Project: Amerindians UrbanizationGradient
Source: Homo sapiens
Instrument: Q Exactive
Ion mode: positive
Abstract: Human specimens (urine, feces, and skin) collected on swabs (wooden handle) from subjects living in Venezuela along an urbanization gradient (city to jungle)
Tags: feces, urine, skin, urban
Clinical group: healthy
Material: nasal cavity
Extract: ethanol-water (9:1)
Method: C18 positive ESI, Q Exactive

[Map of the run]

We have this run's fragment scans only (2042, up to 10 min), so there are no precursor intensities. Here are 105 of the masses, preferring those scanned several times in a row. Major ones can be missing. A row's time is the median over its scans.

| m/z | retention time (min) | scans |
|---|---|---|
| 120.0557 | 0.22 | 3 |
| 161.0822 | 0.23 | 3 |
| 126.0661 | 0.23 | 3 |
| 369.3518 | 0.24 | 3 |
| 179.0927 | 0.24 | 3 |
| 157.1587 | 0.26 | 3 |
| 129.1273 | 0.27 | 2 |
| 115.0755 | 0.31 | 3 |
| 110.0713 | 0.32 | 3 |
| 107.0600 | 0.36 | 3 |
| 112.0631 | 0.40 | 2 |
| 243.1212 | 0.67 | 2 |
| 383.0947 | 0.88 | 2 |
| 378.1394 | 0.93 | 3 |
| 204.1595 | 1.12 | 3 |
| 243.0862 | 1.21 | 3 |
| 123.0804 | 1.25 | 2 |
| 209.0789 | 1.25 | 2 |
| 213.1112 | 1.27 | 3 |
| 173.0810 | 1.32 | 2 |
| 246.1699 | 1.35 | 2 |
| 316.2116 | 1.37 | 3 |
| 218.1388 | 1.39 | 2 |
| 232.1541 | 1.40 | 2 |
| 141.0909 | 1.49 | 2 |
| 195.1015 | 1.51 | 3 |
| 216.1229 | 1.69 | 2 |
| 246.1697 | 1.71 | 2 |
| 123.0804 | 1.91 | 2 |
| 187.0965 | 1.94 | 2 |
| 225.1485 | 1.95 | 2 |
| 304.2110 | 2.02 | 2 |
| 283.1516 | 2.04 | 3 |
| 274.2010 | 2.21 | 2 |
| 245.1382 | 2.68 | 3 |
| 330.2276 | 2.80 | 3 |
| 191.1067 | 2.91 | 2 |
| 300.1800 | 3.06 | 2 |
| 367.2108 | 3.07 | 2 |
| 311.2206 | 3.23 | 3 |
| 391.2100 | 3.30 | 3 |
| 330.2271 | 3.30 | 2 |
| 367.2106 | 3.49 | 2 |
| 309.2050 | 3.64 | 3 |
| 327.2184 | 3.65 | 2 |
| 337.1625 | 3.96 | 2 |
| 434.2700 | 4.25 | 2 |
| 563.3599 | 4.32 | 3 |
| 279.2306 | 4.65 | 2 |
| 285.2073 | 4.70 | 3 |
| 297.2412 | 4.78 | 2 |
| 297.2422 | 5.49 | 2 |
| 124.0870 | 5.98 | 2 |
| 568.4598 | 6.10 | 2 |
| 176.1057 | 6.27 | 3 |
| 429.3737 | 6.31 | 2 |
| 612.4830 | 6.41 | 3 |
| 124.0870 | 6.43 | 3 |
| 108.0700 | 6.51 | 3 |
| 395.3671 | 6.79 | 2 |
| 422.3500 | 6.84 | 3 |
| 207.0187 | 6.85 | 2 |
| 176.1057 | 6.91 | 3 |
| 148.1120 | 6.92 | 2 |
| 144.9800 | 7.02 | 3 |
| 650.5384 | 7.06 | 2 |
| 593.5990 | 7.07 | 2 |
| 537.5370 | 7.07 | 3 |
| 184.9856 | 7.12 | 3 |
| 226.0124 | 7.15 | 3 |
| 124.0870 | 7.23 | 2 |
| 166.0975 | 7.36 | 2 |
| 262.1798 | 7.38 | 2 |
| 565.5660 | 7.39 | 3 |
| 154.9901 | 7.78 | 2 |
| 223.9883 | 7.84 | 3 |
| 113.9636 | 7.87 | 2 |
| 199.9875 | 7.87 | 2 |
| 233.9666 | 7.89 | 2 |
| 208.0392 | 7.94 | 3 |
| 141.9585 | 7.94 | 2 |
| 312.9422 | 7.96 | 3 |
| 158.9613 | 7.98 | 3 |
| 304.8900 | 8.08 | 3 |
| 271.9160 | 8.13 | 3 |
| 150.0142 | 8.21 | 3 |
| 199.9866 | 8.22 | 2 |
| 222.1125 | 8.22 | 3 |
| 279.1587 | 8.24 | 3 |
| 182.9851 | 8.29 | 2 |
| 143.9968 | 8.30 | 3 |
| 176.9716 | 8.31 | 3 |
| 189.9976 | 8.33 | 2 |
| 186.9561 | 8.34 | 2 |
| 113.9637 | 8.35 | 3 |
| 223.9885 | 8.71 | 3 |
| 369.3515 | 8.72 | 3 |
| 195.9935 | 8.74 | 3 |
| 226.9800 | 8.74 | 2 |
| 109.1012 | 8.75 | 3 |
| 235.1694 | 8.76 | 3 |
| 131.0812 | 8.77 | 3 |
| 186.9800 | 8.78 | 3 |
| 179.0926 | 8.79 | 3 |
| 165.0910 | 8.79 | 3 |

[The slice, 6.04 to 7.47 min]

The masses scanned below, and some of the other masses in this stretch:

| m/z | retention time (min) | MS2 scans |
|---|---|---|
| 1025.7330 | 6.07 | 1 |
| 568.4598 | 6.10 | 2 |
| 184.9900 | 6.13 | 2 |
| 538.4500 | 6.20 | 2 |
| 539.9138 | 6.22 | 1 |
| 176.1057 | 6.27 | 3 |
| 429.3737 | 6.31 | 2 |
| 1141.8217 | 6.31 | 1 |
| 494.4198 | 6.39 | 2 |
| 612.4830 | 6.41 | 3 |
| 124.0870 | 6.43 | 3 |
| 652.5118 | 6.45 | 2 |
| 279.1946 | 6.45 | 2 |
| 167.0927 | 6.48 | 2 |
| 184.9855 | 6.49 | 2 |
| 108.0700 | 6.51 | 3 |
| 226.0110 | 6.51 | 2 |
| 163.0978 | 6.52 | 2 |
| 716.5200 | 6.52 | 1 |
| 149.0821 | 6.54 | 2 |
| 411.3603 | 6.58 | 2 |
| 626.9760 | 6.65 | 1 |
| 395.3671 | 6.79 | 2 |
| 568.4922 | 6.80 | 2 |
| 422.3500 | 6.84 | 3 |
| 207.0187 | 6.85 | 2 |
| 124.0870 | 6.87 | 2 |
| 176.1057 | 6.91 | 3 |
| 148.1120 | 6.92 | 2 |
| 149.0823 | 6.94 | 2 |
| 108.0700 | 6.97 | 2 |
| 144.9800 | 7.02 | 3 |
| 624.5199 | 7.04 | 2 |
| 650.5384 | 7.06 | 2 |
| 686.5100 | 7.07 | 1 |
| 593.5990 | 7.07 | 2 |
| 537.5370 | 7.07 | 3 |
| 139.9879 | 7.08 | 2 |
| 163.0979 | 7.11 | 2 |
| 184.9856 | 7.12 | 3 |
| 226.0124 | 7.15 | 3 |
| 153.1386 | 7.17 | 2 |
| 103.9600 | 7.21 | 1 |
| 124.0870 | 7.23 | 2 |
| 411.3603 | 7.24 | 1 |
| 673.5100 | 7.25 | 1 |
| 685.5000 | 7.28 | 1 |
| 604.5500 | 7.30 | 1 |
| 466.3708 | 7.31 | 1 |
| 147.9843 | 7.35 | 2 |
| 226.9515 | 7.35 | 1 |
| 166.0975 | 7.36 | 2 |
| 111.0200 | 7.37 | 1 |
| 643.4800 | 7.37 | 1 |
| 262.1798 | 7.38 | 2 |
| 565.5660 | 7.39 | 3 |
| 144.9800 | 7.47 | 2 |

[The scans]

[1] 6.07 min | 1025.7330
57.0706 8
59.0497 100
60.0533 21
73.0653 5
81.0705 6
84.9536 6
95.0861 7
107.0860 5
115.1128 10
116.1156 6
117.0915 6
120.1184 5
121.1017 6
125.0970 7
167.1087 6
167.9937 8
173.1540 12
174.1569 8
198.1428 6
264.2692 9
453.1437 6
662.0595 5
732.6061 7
Low-mass fragments fit 117.0915 C6H13O2+, 115.1128 C7H15O+, 107.0860 C8H11+, 95.0861 C7H11+, 81.0705 C6H9+, 59.0497 C3H7O+, 57.0706 C4H9+.

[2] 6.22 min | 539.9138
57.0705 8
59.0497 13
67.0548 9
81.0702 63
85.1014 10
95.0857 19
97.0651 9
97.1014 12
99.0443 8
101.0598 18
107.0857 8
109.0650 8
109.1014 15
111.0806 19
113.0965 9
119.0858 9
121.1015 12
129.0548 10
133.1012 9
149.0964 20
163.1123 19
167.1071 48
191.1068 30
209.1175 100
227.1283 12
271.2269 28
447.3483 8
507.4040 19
Low-mass fragments fit 163.1123 C11H15O+, 119.0858 C9H11+, 113.0965 C7H13O+, 109.1014 C8H13+, 107.0857 C8H11+, 97.1014 C7H13+, 97.0651 C6H9O+, 95.0857 C7H11+, 85.1014 C6H13+, 81.0702 C6H9+, 67.0548 C5H7+, 59.0497 C3H7O+, 57.0705 C4H9+.

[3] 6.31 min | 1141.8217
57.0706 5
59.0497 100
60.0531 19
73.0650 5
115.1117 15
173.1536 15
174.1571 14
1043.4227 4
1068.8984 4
Low-mass fragments fit 59.0497 C3H7O+, 57.0706 C4H9+.

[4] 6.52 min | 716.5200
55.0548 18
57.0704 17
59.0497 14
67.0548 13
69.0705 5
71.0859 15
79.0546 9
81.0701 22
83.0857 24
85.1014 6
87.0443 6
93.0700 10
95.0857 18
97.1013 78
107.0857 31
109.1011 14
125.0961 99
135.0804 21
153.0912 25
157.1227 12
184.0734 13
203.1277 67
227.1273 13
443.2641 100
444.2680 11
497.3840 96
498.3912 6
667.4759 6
Tentative composition C39H75NO8P+. Likely class: Glycerophospholipids.
Peaks:
55.0548: C4H7+
57.0704: C4H9+
59.0497: C3H7O+
67.0548: C5H7+
69.0705: C5H9+
71.0859: C5H11+
79.0546: C6H7+
81.0701: C6H9+
83.0857: C6H11+
85.1014: C6H13+
87.0443: C4H7O2+
93.0700: C7H9+
95.0857: C7H11+
97.1013: C7H13+
107.0857: C8H11+
109.1011: C8H13+
153.0912: C9H13O2+
157.1227: C9H17O2+
184.0734: C5H15NO4P+
203.1277: C10H19O4+
227.1273: C12H19O4+
498.3912: C25H57NO6P+

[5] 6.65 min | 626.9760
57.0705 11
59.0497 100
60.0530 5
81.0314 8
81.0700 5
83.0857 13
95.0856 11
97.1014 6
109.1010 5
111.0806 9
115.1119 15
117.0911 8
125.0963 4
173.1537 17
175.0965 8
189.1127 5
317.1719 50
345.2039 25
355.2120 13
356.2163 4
Low-mass fragments fit 97.1014 C7H13+, 95.0856 C7H11+, 83.0857 C6H11+, 81.0700 C6H9+, 59.0497 C3H7O+, 57.0705 C4H9+.

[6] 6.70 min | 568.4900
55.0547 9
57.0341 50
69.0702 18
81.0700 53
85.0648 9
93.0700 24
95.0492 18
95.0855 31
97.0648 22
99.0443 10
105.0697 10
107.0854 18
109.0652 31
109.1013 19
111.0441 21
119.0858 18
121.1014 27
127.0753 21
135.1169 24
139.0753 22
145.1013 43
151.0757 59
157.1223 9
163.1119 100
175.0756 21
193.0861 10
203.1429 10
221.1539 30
Low-mass fragments fit 145.1013 C11H13+, 135.1169 C10H15+, 119.0858 C9H11+, 109.1013 C8H13+, 109.0652 C7H9O+, 107.0854 C8H11+, 105.0697 C8H9+, 95.0855 C7H11+, 93.0700 C7H9+, 81.0700 C6H9+, 69.0702 C5H9+, 57.0341 C3H5O+, 55.0547 C4H7+. Tentative formulas, best first: C34H66NO5+, score 0.41.

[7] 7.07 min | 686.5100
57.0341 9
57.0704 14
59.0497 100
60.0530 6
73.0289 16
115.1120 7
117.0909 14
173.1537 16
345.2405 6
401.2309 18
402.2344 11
Low-mass fragments fit 73.0289 C3H5O2+, 59.0497 C3H7O+, 57.0704 C4H9+, 57.0341 C3H5O+.

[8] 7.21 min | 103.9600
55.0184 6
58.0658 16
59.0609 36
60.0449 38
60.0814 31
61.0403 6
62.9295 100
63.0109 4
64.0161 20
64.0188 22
Unassigned.

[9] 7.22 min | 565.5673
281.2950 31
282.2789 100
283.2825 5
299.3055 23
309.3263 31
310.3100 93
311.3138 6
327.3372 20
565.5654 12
[M+H]+ of C36H72N2O2; probably N-[2-(hexadecanoylamino)ethyl]octadecanamide, CCCCCCCCCCCCCCCCCC(=O)NCCNC(=O)CCCCCCCCCCCCCCC or a near isomer.
Peaks:
281.2950: C18H37N2+
282.2789: C18H36NO+
299.3055: C18H39N2O+
309.3263: C20H41N2+
310.3100: C20H40NO+
327.3372: C20H43N2O+
565.5654: precursor

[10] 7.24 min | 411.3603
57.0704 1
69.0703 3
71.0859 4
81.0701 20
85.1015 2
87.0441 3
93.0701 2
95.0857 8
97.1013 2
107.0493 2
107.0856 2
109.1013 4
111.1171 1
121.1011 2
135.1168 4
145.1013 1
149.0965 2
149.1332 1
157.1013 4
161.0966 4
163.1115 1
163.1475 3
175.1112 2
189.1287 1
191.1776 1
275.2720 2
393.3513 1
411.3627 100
Ion C29H47O+, likely [M+H]+ of C29H46O; structure open.
Possible structures (probability):
Stigmasta-3,5-dien-7-one, CCC(CCC(C)C1CCC2C3C(=O)C=C4C=CCCC4(C)C3CCC12C)C(C)C as [M+H]+ 0.32
CCC(CCC(C)C1CCC2C3C(=O)C=C4CC(O)CCC4(C)C3CCC12C)C(C)C as [M+H-H2O]+ 0.06
Stigmasta-4,6-dien-3-one, CCC(CCC(C)C1CCC2C3C=CC4=CC(=O)CCC4(C)C3CCC12C)C(C)C as [M+H]+ 0.04
something else 0.58
Peaks:
57.0704: C4H9+
69.0703: C5H9+
71.0859: C5H11+
81.0701: C6H9+
85.1015: C6H13+
93.0701: C7H9+
95.0857: C7H11+
97.1013: C7H13+
107.0493: C7H7O+
107.0856: C8H11+
109.1013: C8H13+
111.1171: C8H15+
135.1168: C10H15+
145.1013: C11H13+
149.0965: C10H13O+
149.1332: C11H17+
157.1013: C12H13+
161.0966: C11H13O+
163.1115: C11H15O+
163.1475: C12H19+
175.1112: C12H15O+
189.1287: C13H17O+
275.2720: C20H35+
393.3513: C29H45+
411.3627: precursor

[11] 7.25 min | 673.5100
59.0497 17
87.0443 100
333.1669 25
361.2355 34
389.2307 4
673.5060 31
Low-mass fragments fit 87.0443 C4H7O2+, 59.0497 C3H7O+.

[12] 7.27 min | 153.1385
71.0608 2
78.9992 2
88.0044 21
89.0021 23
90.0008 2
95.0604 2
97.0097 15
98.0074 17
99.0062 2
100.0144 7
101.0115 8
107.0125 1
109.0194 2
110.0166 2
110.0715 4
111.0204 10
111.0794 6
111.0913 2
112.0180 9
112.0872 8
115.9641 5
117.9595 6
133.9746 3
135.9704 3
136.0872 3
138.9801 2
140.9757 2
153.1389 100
Composition C9H17N2+; not identified further. Another ion of the same compound would help confirm this.

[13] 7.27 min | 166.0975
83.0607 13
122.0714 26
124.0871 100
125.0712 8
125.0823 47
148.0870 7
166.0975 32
Ion C8H12N3O+, likely [M+H]+ of C8H11N3O; structure open.
Possible structures for C8H11N3O [M+H]+ (probability):
N-(2,5-dimethylpyrimidin-4-yl)acetamide, CC(=O)Nc1nc(C)ncc1C (in silico) 0.09
CC(=O)Nc1cnc(C)nc1C (in silico) 0.04
CC(=O)Nc1nc(C)cnc1C (in silico) 0.04
something else 0.83
Peaks:
83.0607: C4H7N2+
122.0714: C6H8N3+
124.0871: C6H10N3+
125.0712: C6H9N2O+
148.0870: C8H10N3+
166.0975: precursor

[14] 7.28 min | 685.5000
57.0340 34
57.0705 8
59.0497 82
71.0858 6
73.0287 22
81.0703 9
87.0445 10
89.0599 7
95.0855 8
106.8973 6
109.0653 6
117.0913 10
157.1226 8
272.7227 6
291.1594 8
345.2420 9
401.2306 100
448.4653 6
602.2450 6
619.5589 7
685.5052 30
Low-mass fragments fit 117.0913 C6H13O2+, 109.0653 C7H9O+, 95.0855 C7H11+, 89.0599 C4H9O2+, 87.0445 C4H7O2+, 81.0703 C6H9+, 73.0287 C3H5O2+, 71.0858 C5H11+, 59.0497 C3H7O+, 57.0705 C4H9+, 57.0340 C3H5O+. Tentative formulas, best first: C35H74O10P+, score 0.13.

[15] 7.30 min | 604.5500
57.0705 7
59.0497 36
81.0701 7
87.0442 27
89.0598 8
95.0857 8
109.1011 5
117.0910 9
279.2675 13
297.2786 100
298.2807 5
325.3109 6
Low-mass fragments fit 109.1011 C8H13+, 95.0857 C7H11+, 89.0598 C4H9O2+, 87.0442 C4H7O2+, 81.0701 C6H9+, 59.0497 C3H7O+, 57.0705 C4H9+. Tentative formulas, best first: C35H74NO6+, score 0.41.

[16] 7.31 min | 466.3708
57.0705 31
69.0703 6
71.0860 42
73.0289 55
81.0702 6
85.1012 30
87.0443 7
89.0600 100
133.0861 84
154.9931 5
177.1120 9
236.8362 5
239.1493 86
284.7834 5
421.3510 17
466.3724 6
Tentative composition C24H52NO7+. This scan alone may not settle the call.
Peaks:
57.0705: C4H9+
69.0703: C5H9+
71.0860: C5H11+
73.0289: C3H5O2+
81.0702: C6H9+
85.1012: C6H13+
87.0443: C4H7O2+
239.1493: C10H23O6+
421.3510: C23H49O6+
466.3724: precursor

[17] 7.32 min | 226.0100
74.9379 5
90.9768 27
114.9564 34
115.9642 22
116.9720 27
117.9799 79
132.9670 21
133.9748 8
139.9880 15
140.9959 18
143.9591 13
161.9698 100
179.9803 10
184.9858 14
Reads as inorganic or metal-containing ion.

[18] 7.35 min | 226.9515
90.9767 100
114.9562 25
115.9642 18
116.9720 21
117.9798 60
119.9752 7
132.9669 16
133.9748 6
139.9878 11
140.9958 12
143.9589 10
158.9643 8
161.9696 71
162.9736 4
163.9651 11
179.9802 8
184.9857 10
Reads as salt cluster ion.

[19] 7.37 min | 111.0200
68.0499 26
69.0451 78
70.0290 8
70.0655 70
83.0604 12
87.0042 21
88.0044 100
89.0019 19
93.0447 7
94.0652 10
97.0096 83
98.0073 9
No annotation.

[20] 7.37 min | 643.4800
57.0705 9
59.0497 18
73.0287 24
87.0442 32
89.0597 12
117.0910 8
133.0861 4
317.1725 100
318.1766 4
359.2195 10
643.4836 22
Tentative composition C32H68NO11+. What was isolated is the M+1 isotope of that ion.

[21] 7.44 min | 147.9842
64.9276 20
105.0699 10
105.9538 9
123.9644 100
Reads as inorganic or metal-containing ion.

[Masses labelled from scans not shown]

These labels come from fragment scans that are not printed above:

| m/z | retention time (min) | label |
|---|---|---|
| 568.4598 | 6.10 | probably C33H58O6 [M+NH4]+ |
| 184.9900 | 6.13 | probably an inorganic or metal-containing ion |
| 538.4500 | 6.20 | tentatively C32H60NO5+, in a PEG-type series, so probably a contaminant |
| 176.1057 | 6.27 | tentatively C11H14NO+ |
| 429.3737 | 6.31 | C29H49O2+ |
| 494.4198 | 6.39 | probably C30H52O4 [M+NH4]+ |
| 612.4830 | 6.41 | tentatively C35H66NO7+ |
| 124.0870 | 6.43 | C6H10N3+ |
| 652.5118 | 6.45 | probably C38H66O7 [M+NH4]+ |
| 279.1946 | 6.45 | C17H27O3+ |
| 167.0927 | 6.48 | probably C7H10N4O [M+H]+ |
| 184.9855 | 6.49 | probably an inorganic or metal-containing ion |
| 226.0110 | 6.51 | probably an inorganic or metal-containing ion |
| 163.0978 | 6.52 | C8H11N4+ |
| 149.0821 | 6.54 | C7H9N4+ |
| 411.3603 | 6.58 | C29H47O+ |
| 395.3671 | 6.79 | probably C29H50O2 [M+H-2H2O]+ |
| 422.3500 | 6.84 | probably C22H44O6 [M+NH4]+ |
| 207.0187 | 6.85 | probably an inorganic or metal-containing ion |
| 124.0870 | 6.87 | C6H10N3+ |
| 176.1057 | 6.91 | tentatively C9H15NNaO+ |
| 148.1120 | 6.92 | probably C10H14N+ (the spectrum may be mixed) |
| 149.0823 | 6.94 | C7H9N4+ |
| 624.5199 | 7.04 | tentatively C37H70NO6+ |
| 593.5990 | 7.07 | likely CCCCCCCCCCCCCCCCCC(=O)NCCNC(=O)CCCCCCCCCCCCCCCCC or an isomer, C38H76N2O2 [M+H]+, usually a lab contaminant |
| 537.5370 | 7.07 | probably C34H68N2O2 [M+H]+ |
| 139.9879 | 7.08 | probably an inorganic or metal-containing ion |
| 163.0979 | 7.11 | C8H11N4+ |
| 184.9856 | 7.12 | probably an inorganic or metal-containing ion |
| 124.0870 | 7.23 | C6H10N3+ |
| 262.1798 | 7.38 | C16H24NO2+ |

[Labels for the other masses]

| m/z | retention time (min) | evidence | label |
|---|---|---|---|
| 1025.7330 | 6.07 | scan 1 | unlabelled |
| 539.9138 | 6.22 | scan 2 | unlabelled |
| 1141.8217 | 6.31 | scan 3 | unlabelled |
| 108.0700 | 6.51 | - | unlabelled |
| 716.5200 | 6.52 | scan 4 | tentatively C39H75NO8P+ |
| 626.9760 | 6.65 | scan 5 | unlabelled |
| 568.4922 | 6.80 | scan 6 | unlabelled |
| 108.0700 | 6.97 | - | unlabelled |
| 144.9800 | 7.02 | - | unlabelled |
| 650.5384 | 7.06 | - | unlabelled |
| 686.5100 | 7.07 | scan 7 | unlabelled |
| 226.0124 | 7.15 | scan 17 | probably an inorganic or metal-containing ion |
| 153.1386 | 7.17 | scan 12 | probably C9H17N2+ |
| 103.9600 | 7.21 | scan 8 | unlabelled |
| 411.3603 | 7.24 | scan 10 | probably C29H46O [M+H]+ |
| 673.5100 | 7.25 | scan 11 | unlabelled |
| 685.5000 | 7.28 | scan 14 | unlabelled |
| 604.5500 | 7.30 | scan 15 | unlabelled |
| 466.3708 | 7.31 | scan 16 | tentatively C24H52NO7+ |
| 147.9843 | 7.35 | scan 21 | probably an inorganic or metal-containing ion |
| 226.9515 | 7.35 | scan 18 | probably a salt cluster ion |
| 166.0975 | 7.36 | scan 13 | probably C8H11N3O [M+H]+ |
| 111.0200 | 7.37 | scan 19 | unlabelled |
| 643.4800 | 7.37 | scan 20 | perhaps an isotope peak of C32H68NO11+ |
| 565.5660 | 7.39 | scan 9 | likely N-[2-(hexadecanoylamino)ethyl]octadecanamide or an isomer, C36H72N2O2 [M+H]+, usually a lab contaminant |
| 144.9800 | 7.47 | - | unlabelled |